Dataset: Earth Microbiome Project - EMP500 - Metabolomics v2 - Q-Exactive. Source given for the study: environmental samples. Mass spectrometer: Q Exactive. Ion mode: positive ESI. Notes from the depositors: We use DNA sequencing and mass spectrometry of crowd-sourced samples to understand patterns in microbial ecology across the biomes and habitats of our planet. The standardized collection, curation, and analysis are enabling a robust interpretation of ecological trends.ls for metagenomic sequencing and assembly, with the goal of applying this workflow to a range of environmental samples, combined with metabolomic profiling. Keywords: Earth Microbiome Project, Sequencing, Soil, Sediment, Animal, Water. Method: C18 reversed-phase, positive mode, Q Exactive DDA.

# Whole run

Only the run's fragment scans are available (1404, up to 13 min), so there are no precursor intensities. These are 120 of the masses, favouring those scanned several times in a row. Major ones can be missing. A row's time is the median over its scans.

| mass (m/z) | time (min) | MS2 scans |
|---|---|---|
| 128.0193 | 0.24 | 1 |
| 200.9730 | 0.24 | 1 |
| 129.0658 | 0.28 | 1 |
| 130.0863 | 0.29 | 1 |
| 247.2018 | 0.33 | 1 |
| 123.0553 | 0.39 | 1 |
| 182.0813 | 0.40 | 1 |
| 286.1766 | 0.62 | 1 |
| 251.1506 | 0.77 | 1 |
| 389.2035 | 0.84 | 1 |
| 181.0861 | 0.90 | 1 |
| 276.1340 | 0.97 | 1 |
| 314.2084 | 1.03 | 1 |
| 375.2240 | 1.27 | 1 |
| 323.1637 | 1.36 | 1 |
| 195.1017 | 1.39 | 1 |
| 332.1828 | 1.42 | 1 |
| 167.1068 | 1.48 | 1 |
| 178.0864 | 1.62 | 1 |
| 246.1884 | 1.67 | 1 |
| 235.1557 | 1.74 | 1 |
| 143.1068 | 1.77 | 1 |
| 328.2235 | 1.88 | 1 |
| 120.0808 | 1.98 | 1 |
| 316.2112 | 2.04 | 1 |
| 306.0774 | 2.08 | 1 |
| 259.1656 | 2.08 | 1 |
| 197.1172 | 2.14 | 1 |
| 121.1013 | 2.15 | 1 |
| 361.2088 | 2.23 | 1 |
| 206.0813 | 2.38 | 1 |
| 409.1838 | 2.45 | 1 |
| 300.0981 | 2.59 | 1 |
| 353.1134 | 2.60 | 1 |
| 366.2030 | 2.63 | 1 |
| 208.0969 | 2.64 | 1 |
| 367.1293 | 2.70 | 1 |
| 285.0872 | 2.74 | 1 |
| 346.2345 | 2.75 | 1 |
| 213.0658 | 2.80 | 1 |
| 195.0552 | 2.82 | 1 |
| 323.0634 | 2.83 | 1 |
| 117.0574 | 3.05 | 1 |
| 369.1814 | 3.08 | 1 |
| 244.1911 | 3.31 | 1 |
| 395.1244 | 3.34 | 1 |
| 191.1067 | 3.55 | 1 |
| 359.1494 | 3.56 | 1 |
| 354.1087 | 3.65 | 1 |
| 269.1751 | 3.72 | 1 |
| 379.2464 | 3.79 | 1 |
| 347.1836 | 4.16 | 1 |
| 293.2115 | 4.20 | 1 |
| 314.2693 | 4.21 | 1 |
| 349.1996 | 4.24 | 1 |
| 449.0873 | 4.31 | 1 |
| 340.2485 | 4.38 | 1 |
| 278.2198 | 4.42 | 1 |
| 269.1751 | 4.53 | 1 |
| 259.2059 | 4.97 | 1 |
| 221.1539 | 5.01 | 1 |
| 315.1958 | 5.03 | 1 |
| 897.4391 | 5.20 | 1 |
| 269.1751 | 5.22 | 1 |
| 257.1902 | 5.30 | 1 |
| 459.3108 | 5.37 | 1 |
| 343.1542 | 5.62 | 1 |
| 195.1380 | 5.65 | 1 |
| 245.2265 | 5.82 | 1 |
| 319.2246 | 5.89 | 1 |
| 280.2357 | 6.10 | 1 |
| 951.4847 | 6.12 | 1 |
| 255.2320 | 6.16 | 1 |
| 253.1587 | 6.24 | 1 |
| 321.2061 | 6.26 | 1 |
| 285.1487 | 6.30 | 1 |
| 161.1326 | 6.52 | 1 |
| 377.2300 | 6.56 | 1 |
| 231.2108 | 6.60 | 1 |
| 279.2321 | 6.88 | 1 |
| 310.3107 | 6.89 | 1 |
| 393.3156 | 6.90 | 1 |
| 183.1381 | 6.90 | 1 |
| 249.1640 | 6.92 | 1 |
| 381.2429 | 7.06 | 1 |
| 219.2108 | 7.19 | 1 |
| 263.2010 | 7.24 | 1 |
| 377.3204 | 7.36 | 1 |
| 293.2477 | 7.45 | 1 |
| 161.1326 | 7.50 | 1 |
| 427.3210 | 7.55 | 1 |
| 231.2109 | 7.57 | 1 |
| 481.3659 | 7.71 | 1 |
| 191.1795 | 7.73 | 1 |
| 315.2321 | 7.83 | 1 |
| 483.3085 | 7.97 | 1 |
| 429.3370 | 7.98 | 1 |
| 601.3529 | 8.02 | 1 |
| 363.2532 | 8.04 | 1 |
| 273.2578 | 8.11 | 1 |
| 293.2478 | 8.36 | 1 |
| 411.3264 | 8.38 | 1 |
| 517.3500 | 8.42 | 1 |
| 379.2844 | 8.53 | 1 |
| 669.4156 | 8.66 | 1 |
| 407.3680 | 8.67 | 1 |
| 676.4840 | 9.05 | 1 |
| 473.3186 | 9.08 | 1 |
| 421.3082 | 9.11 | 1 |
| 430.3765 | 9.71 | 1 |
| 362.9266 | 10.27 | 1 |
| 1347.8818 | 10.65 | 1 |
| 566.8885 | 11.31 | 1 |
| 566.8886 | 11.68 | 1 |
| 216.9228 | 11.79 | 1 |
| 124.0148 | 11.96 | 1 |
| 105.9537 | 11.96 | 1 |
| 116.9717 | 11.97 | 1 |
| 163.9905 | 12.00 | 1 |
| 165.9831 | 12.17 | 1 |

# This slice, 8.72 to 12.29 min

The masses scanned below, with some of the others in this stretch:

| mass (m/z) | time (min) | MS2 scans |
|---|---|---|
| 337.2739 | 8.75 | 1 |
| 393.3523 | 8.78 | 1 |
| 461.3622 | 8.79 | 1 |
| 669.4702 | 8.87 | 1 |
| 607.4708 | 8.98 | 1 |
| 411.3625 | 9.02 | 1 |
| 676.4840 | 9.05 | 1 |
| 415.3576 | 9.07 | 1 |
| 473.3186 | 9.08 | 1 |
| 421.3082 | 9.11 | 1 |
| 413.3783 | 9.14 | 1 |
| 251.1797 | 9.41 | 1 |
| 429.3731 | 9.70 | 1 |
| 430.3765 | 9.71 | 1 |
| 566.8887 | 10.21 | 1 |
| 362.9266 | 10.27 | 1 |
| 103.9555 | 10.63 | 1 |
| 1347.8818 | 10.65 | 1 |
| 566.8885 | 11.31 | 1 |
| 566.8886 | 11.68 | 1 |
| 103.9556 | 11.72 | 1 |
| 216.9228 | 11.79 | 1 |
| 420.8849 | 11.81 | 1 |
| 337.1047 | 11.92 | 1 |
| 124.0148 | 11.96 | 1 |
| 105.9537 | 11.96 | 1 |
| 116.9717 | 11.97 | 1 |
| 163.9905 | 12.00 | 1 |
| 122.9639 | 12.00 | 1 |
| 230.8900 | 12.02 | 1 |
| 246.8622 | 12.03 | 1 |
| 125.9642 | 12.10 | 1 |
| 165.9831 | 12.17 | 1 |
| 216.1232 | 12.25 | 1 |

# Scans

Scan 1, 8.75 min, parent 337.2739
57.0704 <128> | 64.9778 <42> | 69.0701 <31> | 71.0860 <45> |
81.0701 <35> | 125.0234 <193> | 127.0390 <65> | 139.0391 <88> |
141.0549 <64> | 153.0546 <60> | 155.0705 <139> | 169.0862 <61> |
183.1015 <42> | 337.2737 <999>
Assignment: Likely formula C21H36O3 ([M+H]+, ion C21H37O3+). (p = 0.99).
Peak formulas, by exact mass:
337.2737: C21H37O3+ precursor
183.1015: C10H15O3+
169.0862: C9H13O3+
155.0705: C8H11O3+
153.0546: C8H9O3+
141.0549: C7H9O3+
139.0391: C7H7O3+
127.0390: C6H7O3+
125.0234: C6H5O3+
81.0701: C6H9+
71.0860: C5H11+
69.0701: C5H9+
57.0704: C4H9+

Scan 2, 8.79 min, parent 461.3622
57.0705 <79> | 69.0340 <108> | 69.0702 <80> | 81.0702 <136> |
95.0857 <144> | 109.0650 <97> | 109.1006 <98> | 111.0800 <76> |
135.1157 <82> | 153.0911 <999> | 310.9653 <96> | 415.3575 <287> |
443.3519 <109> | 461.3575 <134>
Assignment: The ion is C29H49O4+. (p = 0.99).
Peak formulas, by exact mass:
461.3575: C29H49O4+ precursor
443.3519: C29H47O3+ (H2O lost)
415.3575: C28H47O2+ (CH2O2 lost)
153.0911: C9H13O2+
111.0800: C7H11O+
109.1006: C8H13+
109.0650: C7H9O+
95.0857: C7H11+
81.0702: C6H9+
69.0702: C5H9+
69.0340: C4H5O+
57.0705: C4H9+

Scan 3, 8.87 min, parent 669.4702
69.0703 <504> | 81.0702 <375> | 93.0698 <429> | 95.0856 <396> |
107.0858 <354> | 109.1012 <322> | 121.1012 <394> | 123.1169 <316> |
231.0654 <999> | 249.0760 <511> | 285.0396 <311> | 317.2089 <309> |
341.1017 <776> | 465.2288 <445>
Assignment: Tentative composition C39H66NaO7+. The call may need more than this one scan. (p = 0.51).
Peak formulas, by exact mass:
317.2089: C18H30NaO3+
249.0760: C13H13O5+
231.0654: C13H11O4+
123.1169: C9H15+
109.1012: C8H13+
107.0858: C8H11+
95.0856: C7H11+
93.0698: C7H9+
81.0702: C6H9+
69.0703: C5H9+

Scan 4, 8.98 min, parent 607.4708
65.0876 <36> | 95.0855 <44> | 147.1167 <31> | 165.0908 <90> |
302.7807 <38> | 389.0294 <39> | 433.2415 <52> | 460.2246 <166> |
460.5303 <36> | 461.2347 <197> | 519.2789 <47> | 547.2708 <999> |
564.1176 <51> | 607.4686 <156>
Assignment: The ion is C38H64NaO4+. Another ion of the same compound would help confirm this. Some main peaks are unassigned, so the spectrum may be mixed.

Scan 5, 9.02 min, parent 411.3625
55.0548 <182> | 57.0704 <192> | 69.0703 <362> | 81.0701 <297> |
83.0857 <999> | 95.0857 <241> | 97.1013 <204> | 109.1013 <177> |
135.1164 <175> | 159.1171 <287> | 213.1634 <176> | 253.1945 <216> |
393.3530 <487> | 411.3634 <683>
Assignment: The ion is C29H47O+. (p = 1.00). Likely class: Steroids and steroid derivatives.
Peak formulas, by exact mass:
411.3634: C29H47O+ precursor
393.3530: C29H45+ (H2O lost)
253.1945: C19H25+
213.1634: C16H21+
159.1171: C12H15+
135.1164: C10H15+
109.1013: C8H13+
97.1013: C7H13+
95.0857: C7H11+
83.0857: C6H11+
81.0701: C6H9+
69.0703: C5H9+
57.0704: C4H9+
55.0548: C4H7+

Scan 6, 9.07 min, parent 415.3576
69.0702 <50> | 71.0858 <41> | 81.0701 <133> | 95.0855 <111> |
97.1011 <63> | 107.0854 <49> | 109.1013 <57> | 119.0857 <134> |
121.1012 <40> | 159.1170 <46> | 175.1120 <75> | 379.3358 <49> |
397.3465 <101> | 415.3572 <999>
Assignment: Likely formula C28H46O2 ([M+H]+, ion C28H47O2+). (p = 0.84). Likely class: Steroids and steroid derivatives.
Peak formulas, by exact mass:
415.3572: C28H47O2+ precursor
397.3465: C28H45O+ (H2O lost)
379.3358: C28H43+ (2 H2O lost)
175.1120: C12H15O+
159.1170: C12H15+
119.0857: C9H11+
109.1013: C8H13+
107.0854: C8H11+
97.1011: C7H13+
95.0855: C7H11+
81.0701: C6H9+
71.0858: C5H11+
69.0702: C5H9+
Structure candidates for C28H46O2 [M+H]+, most likely first:
0.12 7-Ketocampesterol, CC(C)C(C)CCC(C)C1CCC2C3C(=O)C=C4CC(O)CCC4(C)C3CCC12C
0.10 CC(C)C(C)CCC(C)C1CCC2C3C(C=O)=C4CC(O)CCC4(C)C3CCC12C
0.04 5a-Campestan-3,6-dion, CC(C)C(C)CCC(C)C1CCC2C3CC(=O)C4CC(=O)CCC4(C)C3CCC12C
0.04 CCC(CCCC1CCC2C3C(=O)C=C4CC(O)CCC4(C)C3CCC12C)C(C)C
0.03 CC(CCCC(C)(C)C)C1CCC2C3C(=O)C=C4CC(O)CCC4(C)C3CCC12C
0.67 not listed

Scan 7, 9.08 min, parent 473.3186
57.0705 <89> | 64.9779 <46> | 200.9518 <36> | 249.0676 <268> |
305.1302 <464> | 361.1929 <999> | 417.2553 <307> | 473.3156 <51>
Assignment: Likely formula C29H45O3P ([M+H]+, ion C29H46O3P+). (p = 0.92).
Peak formulas, by exact mass:
473.3156: C29H46O3P+ precursor
417.2553: C25H38O3P+ (C4H8 lost)
361.1929: C21H30O3P+
305.1302: C17H22O3P+
249.0676: C13H14O3P+
57.0705: C4H9+
Structure candidates for C29H45O3P [M+H]+, most likely first:
0.25 CC(C)(C)c1ccc(OP(C)(=O)Oc2ccc(C(C)(C)C)cc2C(C)(C)C)c(C(C)(C)C)c1
0.14 bis(2,4-ditert-butylphenyl) methyl phosphite, COP(Oc1ccc(C(C)(C)C)cc1C(C)(C)C)Oc1ccc(C(C)(C)C)cc1C(C)(C)C
0.11 Cc1cc(C(C)(C)C)c(OP(O)Oc2ccc(C(C)(C)C)cc2C(C)(C)C)c(C(C)(C)C)c1
0.50 not listed

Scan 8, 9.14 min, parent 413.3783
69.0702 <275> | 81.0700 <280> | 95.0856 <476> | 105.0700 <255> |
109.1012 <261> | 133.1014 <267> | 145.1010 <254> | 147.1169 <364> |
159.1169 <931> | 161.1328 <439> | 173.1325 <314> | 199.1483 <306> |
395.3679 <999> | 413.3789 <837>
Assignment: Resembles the [M+H-H2O]+ spectrum of 7alpha-Hydroxycholesterol (CC(C)CCCC(C)C1CCC2C3C(O)C=C4CC(O)CCC4(C)C3CCC12C, m/z 385.3465); the precursor differs by +C2H4. That gives C29H49O+.
Peak formulas, by exact mass:
413.3789: C29H49O+ precursor
395.3679: C29H47+ (H2O lost)
199.1483: C15H19+
173.1325: C13H17+
161.1328: C12H17+
159.1169: C12H15+
147.1169: C11H15+
145.1010: C11H13+
109.1012: C8H13+
105.0700: C8H9+
95.0856: C7H11+
81.0700: C6H9+
69.0702: C5H9+

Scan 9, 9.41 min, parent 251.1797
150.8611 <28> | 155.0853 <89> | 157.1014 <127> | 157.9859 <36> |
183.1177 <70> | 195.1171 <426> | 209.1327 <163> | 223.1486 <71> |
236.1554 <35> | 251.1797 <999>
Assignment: The ion is C19H23+. (p = 0.99).
Peak formulas, by exact mass:
251.1797: C19H23+ precursor
223.1486: C17H19+ (C2H4 lost)
209.1327: C16H17+ (C3H6 lost)
195.1171: C15H15+ (C4H8 lost)
183.1177: C14H15+ (C5H8 lost)
157.1014: C12H13+ (C7H10 lost)
155.0853: C12H11+ (C7H12 lost)

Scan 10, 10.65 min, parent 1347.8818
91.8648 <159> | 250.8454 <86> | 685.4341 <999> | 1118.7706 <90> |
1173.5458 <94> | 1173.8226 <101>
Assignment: Tentative composition C84H126NaO8P2+. Another ion of the same compound would help confirm this. Some main peaks are unassigned, so the spectrum may be mixed.

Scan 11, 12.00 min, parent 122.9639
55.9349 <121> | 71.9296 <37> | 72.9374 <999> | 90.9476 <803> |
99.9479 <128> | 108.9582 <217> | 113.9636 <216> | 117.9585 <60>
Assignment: Reads as inorganic or metal-containing ion. (p = 0.80)

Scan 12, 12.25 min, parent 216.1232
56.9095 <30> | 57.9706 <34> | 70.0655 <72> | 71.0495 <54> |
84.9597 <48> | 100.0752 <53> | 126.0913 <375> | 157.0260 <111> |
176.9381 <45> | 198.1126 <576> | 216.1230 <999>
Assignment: The ion is C10H18NO4+. (p = 1.00).
Peak formulas, by exact mass:
216.1230: C10H18NO4+ precursor
198.1126: C10H16NO3+ (H2O lost)
126.0913: C7H12NO+ (C3H6O3 lost)
100.0752: C5H10NO+
71.0495: C4H7O+
70.0655: C4H8N+

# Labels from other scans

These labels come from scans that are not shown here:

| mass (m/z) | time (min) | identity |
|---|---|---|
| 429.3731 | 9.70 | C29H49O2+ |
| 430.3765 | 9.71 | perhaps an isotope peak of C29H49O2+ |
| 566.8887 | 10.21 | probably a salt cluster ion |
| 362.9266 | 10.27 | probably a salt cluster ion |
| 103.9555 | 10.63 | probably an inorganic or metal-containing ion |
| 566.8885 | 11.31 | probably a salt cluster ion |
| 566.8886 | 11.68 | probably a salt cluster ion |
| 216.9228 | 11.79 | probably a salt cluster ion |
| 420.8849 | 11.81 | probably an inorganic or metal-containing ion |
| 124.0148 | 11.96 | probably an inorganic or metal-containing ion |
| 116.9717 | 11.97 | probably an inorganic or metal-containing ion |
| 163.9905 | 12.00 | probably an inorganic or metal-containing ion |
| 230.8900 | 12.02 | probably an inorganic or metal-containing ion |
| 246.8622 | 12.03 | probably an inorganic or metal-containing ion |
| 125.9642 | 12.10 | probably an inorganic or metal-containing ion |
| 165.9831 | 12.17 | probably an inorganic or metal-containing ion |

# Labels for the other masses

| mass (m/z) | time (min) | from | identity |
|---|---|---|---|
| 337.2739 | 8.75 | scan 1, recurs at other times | probably C21H36O3 [M+H]+ (perhaps background, or a peak's tail) |
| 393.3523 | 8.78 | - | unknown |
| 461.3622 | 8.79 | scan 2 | C29H49O4+ |
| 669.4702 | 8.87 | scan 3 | tentatively C39H66NaO7+ |
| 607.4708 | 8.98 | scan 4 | probably C38H64NaO4+ (the spectrum may be mixed) |
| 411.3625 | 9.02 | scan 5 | C29H47O+ |
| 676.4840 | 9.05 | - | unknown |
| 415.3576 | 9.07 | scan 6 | probably C28H46O2 [M+H]+ |
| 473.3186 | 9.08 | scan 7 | probably C29H45O3P [M+H]+ |
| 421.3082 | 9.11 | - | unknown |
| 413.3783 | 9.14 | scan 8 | C29H49O+ |
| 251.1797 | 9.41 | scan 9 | C19H23+ |
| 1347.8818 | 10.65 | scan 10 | tentatively C84H126NaO8P2+ (the spectrum may be mixed) |
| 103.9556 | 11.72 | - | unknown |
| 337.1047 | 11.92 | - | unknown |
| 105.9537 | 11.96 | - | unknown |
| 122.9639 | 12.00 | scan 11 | probably an inorganic or metal-containing ion |
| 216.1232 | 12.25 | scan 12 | C10H18NO4+ |